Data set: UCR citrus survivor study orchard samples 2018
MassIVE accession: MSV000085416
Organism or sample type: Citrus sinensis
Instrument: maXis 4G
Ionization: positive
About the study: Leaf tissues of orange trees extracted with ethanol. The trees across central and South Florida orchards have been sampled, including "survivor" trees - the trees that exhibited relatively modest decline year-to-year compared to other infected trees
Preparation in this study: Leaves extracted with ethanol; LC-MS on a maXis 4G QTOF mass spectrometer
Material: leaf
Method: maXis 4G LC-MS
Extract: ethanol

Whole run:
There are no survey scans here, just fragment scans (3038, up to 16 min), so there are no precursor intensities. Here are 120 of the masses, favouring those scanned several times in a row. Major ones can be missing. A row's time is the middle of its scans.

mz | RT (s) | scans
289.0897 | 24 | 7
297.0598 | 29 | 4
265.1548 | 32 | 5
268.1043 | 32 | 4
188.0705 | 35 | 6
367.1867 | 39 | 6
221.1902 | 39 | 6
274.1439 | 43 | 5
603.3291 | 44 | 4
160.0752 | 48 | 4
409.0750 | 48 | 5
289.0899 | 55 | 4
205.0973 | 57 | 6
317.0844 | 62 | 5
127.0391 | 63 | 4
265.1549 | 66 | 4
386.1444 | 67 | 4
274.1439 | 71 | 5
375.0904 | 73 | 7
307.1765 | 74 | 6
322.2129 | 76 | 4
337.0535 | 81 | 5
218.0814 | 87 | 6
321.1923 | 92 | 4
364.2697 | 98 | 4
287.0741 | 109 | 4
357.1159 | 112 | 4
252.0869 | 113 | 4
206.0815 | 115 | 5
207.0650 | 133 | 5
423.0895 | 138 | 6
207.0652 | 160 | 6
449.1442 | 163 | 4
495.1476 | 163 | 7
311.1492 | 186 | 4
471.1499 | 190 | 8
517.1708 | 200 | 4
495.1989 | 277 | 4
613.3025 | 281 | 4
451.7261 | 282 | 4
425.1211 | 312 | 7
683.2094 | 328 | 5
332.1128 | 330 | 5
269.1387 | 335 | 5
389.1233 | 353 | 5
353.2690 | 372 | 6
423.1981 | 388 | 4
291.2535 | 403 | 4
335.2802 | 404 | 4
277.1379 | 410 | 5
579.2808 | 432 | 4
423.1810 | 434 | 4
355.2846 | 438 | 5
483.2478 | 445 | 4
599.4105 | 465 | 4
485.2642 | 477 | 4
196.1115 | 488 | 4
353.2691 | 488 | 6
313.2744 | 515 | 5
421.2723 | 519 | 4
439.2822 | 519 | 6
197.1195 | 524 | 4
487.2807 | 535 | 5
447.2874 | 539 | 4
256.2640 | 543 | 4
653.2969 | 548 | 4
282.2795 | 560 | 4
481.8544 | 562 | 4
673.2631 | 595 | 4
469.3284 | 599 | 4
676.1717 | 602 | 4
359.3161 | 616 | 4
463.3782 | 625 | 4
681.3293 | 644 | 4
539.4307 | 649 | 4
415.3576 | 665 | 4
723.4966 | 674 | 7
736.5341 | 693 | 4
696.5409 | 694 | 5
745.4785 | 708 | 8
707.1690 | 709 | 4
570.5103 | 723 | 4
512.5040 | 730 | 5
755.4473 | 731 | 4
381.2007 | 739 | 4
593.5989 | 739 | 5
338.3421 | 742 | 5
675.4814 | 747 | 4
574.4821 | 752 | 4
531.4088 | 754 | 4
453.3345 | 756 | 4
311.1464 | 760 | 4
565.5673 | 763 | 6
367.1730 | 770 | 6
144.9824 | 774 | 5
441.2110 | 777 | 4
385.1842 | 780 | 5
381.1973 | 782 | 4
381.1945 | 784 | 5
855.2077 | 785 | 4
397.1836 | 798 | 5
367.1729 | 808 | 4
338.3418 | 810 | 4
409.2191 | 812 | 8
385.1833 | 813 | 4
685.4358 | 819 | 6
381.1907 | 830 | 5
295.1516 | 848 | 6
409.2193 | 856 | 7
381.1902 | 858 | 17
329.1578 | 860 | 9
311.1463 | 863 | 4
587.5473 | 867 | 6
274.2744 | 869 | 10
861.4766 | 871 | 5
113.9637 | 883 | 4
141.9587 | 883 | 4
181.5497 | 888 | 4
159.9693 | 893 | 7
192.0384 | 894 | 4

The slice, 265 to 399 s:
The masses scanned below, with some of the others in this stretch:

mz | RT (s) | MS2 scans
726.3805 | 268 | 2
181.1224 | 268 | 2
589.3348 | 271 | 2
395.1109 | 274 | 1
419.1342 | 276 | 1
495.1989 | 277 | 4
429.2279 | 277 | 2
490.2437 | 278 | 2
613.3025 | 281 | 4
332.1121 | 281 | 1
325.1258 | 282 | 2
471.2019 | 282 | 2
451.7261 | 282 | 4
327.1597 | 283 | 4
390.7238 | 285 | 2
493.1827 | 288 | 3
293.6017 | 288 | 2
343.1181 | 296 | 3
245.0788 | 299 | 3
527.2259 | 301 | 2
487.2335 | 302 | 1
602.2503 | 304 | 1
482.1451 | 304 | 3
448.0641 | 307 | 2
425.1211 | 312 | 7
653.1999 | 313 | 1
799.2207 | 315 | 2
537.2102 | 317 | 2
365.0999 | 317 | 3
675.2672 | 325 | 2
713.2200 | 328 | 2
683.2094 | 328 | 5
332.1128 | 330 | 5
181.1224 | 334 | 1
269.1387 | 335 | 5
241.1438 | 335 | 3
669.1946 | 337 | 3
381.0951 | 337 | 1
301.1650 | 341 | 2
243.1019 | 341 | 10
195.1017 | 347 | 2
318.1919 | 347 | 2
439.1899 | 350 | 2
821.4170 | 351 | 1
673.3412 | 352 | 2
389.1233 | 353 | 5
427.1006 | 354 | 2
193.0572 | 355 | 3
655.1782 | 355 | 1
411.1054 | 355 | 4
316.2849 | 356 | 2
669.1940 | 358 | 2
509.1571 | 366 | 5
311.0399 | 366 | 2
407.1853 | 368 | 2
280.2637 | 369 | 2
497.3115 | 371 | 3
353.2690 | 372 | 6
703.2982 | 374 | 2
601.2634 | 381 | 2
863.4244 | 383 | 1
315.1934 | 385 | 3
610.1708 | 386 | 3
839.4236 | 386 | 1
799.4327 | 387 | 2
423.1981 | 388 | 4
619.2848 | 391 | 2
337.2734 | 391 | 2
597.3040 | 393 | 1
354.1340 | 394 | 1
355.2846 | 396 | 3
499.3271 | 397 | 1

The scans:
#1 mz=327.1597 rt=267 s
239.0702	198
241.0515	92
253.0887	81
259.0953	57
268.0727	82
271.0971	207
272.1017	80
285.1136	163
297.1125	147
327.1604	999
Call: Losses from the precursor: C3H6 to 285.1136, C4H8 to 271.0971. Composition C20H23O4+; not identified further. A better scan would help confirm this.

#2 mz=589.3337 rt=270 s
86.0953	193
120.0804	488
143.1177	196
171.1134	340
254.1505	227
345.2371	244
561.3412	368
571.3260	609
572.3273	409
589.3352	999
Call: Ion C29H45N6O7+, likely [M+H]+ of C29H44N6O7; structure open. Class: Carboxylic acids and derivatives.

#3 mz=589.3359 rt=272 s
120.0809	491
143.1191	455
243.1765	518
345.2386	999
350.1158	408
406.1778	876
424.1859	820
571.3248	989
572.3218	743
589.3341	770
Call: Losses from the precursor: H2O to 571.3248. Composition C29H45N6O7+; not identified further. A better scan would help confirm this.

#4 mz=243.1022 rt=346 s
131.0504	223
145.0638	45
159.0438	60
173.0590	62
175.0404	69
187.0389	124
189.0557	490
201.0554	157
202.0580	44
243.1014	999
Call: Losses from the precursor: C3H6 to 201.0554, C4H8 to 187.0389, C5H8 to 175.0404. Composition C15H15O3+; not identified further. A better scan would help confirm this.

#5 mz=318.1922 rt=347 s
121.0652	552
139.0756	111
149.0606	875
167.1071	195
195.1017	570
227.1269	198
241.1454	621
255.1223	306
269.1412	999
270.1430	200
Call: Best ion formula, uncertain: C15H28NO6+. A better scan would help confirm this.

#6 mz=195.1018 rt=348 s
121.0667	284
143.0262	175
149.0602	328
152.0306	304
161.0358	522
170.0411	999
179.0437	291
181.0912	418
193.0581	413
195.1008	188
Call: Losses from the precursor: C2H6O to 149.0602. Best ion formula, uncertain: C11H15O3+. A better scan would help confirm this. Some main peaks are unassigned, so the spectrum may be mixed.

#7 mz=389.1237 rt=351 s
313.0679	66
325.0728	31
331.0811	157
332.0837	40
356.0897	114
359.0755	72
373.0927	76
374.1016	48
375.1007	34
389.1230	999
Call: Likely Artemetin, COc1ccc(-c2oc3cc(OC)c(OC)c(O)c3c(=O)c2OC)cc1OC or a close isomer (C20H20O8, [M+H]+). Class: Flavonoids. A better scan would help confirm this.
Ranked candidates for C20H20O8 [M+H]+:
Artemetin, COc1ccc(-c2oc3cc(OC)c(OC)c(O)c3c(=O)c2OC)cc1OC: 23%
8-C-Methylquercetagetin 3,6,7,4'-tetramethyl ether, COc1ccc(-c2oc3c(C)c(OC)c(OC)c(O)c3c(=O)c2OC)cc1O: 4%
Myricetin 3,7,3',4',5'-O-Methylether, COc1cc(O)c2c(=O)c(OC)c(-c3cc(OC)c(OC)c(OC)c3)oc2c1: 4%
none of these: 69%

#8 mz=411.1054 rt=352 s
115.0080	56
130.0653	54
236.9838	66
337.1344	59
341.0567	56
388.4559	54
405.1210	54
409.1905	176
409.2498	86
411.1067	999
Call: Appears at about the same time as scan 7, and together they fit one molecule, C20H20O8, as [M+H]+ there and [M+Na]+ here. So this ion is probably C20H20NaO8+.

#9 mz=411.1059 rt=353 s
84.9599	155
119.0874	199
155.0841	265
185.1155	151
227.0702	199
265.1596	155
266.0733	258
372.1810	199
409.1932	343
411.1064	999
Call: Appears at about the same time as scan 7, and the two masses fit one molecule, C20H20O8, as [M+H]+ there and [M+Na]+ here. The ion is then C20H20NaO8+.

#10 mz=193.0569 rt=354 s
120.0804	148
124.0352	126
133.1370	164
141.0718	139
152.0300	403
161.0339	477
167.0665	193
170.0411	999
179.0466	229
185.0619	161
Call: Fragments with one fitting formula: 120.0804 C8H10N+.

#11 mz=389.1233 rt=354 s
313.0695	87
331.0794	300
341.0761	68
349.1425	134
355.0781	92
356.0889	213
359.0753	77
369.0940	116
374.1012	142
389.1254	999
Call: No annotation.

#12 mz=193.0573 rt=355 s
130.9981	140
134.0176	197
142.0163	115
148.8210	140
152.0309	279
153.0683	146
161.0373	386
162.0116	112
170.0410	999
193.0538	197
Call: No confident match or formula.

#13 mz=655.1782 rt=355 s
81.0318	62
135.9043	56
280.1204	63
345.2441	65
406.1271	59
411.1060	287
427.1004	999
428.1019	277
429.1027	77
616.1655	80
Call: Best ion formula, uncertain: C34H32NaO12+.

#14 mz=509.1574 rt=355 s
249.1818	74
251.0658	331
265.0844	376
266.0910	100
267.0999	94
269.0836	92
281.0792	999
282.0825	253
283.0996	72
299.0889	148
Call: Likely metal adduct ion.

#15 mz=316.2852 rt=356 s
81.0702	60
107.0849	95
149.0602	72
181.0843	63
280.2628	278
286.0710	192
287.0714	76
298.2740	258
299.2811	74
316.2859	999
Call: Losses from the precursor: H2O to 298.2740, 2 H2O to 280.2628. Best ion formula, uncertain: C18H38NO3+.

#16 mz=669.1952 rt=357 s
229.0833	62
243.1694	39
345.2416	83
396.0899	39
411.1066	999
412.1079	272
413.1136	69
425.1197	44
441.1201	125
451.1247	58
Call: Best ion formula, uncertain: C34H33N6O5S2+.

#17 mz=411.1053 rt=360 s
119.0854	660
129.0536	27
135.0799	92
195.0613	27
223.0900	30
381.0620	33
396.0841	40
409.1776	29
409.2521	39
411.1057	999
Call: Elutes with scan 7, and the two masses fit one molecule, C20H20O8, as [M+H]+ there and [M+Na]+ here. So this ion is probably C20H20NaO8+.

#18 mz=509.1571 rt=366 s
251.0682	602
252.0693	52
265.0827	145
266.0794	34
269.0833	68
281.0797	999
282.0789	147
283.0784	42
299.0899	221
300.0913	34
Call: Ion C29H26NaO7+, likely [M+Na]+ of C29H26O7; structure open. A better scan would help confirm this.

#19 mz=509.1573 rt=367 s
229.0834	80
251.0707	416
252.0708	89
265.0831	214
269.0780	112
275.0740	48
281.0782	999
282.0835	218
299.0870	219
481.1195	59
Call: Likely metal adduct ion.

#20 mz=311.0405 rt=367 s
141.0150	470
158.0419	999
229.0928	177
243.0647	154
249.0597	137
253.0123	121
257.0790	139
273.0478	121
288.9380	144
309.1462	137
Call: [M+H]+ of C14H9ClF2N2O2; best candidate, uncertain: Diflubenzuron, O=C(NC(=O)c1c(F)cccc1F)Nc1ccc(Cl)cc1. Class: Benzene and substituted derivatives.
Ranked candidates for C14H9ClF2N2O2 [M+H]+:
Diflubenzuron, O=C(NC(=O)c1c(F)cccc1F)Nc1ccc(Cl)cc1: 58%
none of these: 42%

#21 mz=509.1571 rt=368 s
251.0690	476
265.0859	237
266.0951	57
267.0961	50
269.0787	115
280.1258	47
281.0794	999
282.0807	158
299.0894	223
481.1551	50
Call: Likely metal adduct ion.

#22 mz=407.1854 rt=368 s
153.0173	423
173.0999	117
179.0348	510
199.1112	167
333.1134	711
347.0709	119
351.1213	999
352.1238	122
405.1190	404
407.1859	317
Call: Fragments: 351.1213 C21H19O5+, 333.1134 C21H17O4+, 199.1112 C14H15O+, 153.0173 C7H5O4+. Ion C25H27O5+, likely [M+H]+ of C25H26O5; structure open.
Ranked candidates for C25H26O5 [M+H]+:
Mammeisin, CC(C)=CCc1c(O)c(C(=O)CC(C)C)c(O)c2c(-c3ccccc3)cc(=O)oc12: 33%
Mammea A/BA, CC(C)=CCc1c(O)c(C(=O)CC(C)C)c2oc(=O)cc(-c3ccccc3)c2c1O: 12%
Mammea A/AB, (-)-, CCC(C)C(=O)c1c(O)c(CC=C(C)C)c2oc(=O)cc(-c3ccccc3)c2c1O: 8%
Mammea A/BB, (-)-, CCC(C)C(=O)c1c(O)c(CC=C(C)C)c(O)c2c(-c3ccccc3)cc(=O)oc12: 3%
none of these: 44%

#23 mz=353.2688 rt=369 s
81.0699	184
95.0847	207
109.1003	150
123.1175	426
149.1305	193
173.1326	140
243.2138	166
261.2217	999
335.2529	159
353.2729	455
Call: Assigned product ions: 261.2217 C18H29O+, 123.1175 C9H15+, 95.0847 C7H11+, 81.0699 C6H9+. Tentatively the lipid MG 18:3 (C21H36O4, [M+H]+).

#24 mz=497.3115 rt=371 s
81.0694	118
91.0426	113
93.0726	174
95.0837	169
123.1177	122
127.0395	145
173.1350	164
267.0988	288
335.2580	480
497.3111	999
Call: Losses from the precursor: C6H10O5 to 335.2580. Fragments: 335.2580 C21H35O3+, 127.0395 C6H7O3+. Best ion formula, uncertain: C27H45O8+.

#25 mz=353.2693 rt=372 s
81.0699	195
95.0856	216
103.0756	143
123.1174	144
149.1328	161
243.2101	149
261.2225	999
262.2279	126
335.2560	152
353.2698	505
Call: Assigned product ions: 243.2101 C18H27+, 149.1328 C11H17+, 95.0856 C7H11+, 81.0699 C6H9+. Composition C21H37O4+; not identified further.

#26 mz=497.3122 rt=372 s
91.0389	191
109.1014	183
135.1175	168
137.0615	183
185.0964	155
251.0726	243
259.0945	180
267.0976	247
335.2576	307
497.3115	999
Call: Composition C27H45O8+; not identified further. A better scan would help confirm this.

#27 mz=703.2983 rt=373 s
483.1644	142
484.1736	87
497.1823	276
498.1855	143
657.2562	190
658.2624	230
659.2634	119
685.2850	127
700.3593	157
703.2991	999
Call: Losses from the precursor: C2H6O to 657.2562. Ranked ion formulas (unconfirmed): C46H43N2O3S+ 0.29.

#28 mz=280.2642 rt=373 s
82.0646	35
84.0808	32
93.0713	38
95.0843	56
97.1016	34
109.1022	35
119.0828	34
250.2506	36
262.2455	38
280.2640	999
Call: Best ion formula, uncertain: C18H34NO+. A better scan would help confirm this.

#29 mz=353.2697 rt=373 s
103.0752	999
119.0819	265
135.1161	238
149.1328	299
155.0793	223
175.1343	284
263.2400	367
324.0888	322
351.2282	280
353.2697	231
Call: Composition C21H37O4+; not identified further. A better scan would help confirm this. Some main peaks are unassigned, so the spectrum may be mixed.

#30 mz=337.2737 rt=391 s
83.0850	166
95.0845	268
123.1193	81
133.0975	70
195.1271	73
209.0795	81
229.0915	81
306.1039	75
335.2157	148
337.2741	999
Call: Best ion formula, uncertain: C21H37O3+.

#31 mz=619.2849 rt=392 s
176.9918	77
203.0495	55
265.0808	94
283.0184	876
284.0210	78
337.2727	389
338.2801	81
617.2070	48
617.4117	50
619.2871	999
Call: Peaks explained: 337.2727 C21H37O3+, 283.0184 C6H13NaO9P+, 265.0808 C8H19NaO6P+, 176.9918 C3H7NaO5P+. Likely the lipid LPI 18:2 (C27H49O12P, [M+Na]+).

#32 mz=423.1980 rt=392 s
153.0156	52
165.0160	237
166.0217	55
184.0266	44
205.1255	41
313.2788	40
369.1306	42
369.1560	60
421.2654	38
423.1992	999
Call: Best ion formula, uncertain: C20H32NaO8+. A better scan would help confirm this.

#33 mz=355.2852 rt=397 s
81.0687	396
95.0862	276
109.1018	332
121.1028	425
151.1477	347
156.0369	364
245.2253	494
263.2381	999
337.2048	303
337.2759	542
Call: Fragments with one fitting formula: 151.1477 C11H19+, 109.1018 C8H13+, 95.0862 C7H11+.

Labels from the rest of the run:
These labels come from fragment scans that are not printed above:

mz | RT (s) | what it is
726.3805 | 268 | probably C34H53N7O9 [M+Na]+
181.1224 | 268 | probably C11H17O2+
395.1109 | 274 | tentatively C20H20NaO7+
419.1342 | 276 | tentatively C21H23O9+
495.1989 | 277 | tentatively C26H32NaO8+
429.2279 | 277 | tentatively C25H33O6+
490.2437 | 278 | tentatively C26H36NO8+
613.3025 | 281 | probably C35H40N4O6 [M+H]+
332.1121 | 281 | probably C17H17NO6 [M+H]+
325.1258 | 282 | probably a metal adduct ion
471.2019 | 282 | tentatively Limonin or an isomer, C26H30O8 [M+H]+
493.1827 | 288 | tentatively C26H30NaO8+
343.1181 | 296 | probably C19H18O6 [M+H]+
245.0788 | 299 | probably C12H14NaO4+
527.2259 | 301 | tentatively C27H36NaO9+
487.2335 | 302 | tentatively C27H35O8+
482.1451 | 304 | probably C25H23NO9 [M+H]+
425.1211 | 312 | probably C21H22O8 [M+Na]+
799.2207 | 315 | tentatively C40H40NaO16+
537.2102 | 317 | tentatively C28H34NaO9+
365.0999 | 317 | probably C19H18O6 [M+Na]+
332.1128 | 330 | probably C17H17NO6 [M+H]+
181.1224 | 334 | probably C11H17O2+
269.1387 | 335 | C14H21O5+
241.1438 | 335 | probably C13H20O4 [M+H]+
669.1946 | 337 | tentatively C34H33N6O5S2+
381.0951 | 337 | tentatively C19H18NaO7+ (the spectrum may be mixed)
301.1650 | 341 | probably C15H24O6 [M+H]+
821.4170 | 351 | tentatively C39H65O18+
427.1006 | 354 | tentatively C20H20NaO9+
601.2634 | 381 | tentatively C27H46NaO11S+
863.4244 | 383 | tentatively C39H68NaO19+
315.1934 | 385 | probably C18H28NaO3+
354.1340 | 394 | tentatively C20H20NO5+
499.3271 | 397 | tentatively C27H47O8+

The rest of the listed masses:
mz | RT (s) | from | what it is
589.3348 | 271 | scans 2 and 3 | probably C29H44N6O7 [M+H]+
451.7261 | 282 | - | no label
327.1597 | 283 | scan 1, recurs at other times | probably C20H23O4+ (perhaps background, or a peak's tail)
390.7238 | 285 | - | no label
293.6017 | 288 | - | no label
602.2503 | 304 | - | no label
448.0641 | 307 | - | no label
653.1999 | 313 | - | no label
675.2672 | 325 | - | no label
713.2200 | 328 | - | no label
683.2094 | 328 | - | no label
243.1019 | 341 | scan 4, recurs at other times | probably C15H15O3+ (perhaps background, or a peak's tail)
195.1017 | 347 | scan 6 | tentatively C11H15O3+ (the spectrum may be mixed)
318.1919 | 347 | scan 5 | tentatively C15H28NO6+
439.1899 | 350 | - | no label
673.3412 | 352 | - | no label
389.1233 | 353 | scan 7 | likely Artemetin or an isomer, C20H20O8 [M+H]+
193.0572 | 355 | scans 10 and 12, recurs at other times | no label (perhaps background, or a peak's tail)
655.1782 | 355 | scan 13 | tentatively C34H32NaO12+
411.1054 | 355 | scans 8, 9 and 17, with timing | probably [M+Na]+ of the molecule that gives 389.1233 (likely Artemetin or an isomer)
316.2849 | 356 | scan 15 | tentatively C18H38NO3+
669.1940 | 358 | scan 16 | tentatively C34H33N6O5S2+
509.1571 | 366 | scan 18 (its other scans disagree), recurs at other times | probably C29H26O7 [M+Na]+ (perhaps background, or a peak's tail)
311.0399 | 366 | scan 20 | tentatively Diflubenzuron, C14H9ClF2N2O2 [M+H]+
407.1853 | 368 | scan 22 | probably C25H26O5 [M+H]+
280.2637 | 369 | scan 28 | tentatively C18H34NO+
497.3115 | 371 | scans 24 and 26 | tentatively C27H45O8+
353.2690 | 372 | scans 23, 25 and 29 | tentatively MG 18:3, C21H36O4 [M+H]+
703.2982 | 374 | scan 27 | no label
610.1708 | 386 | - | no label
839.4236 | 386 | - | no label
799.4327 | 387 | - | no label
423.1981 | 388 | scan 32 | tentatively C20H32NaO8+
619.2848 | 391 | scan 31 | likely LPI 18:2, C27H49O12P [M+Na]+
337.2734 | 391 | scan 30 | tentatively C21H37O3+
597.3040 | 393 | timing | probably [M+H]+ of the molecule that gives 619.2848 (likely LPI 18:2)
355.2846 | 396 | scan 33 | no label

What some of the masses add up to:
- At 353 s, 2 masses probably come from one molecule, likely Artemetin or an isomer (C20H20O8): 389.1233 [M+H]+ and 411.1054 [M+Na]+.
- At 391 s, 2 masses probably come from one molecule, likely LPI 18:2 (C27H49O12P): 619.2848 [M+Na]+ and 597.3040 [M+H]+.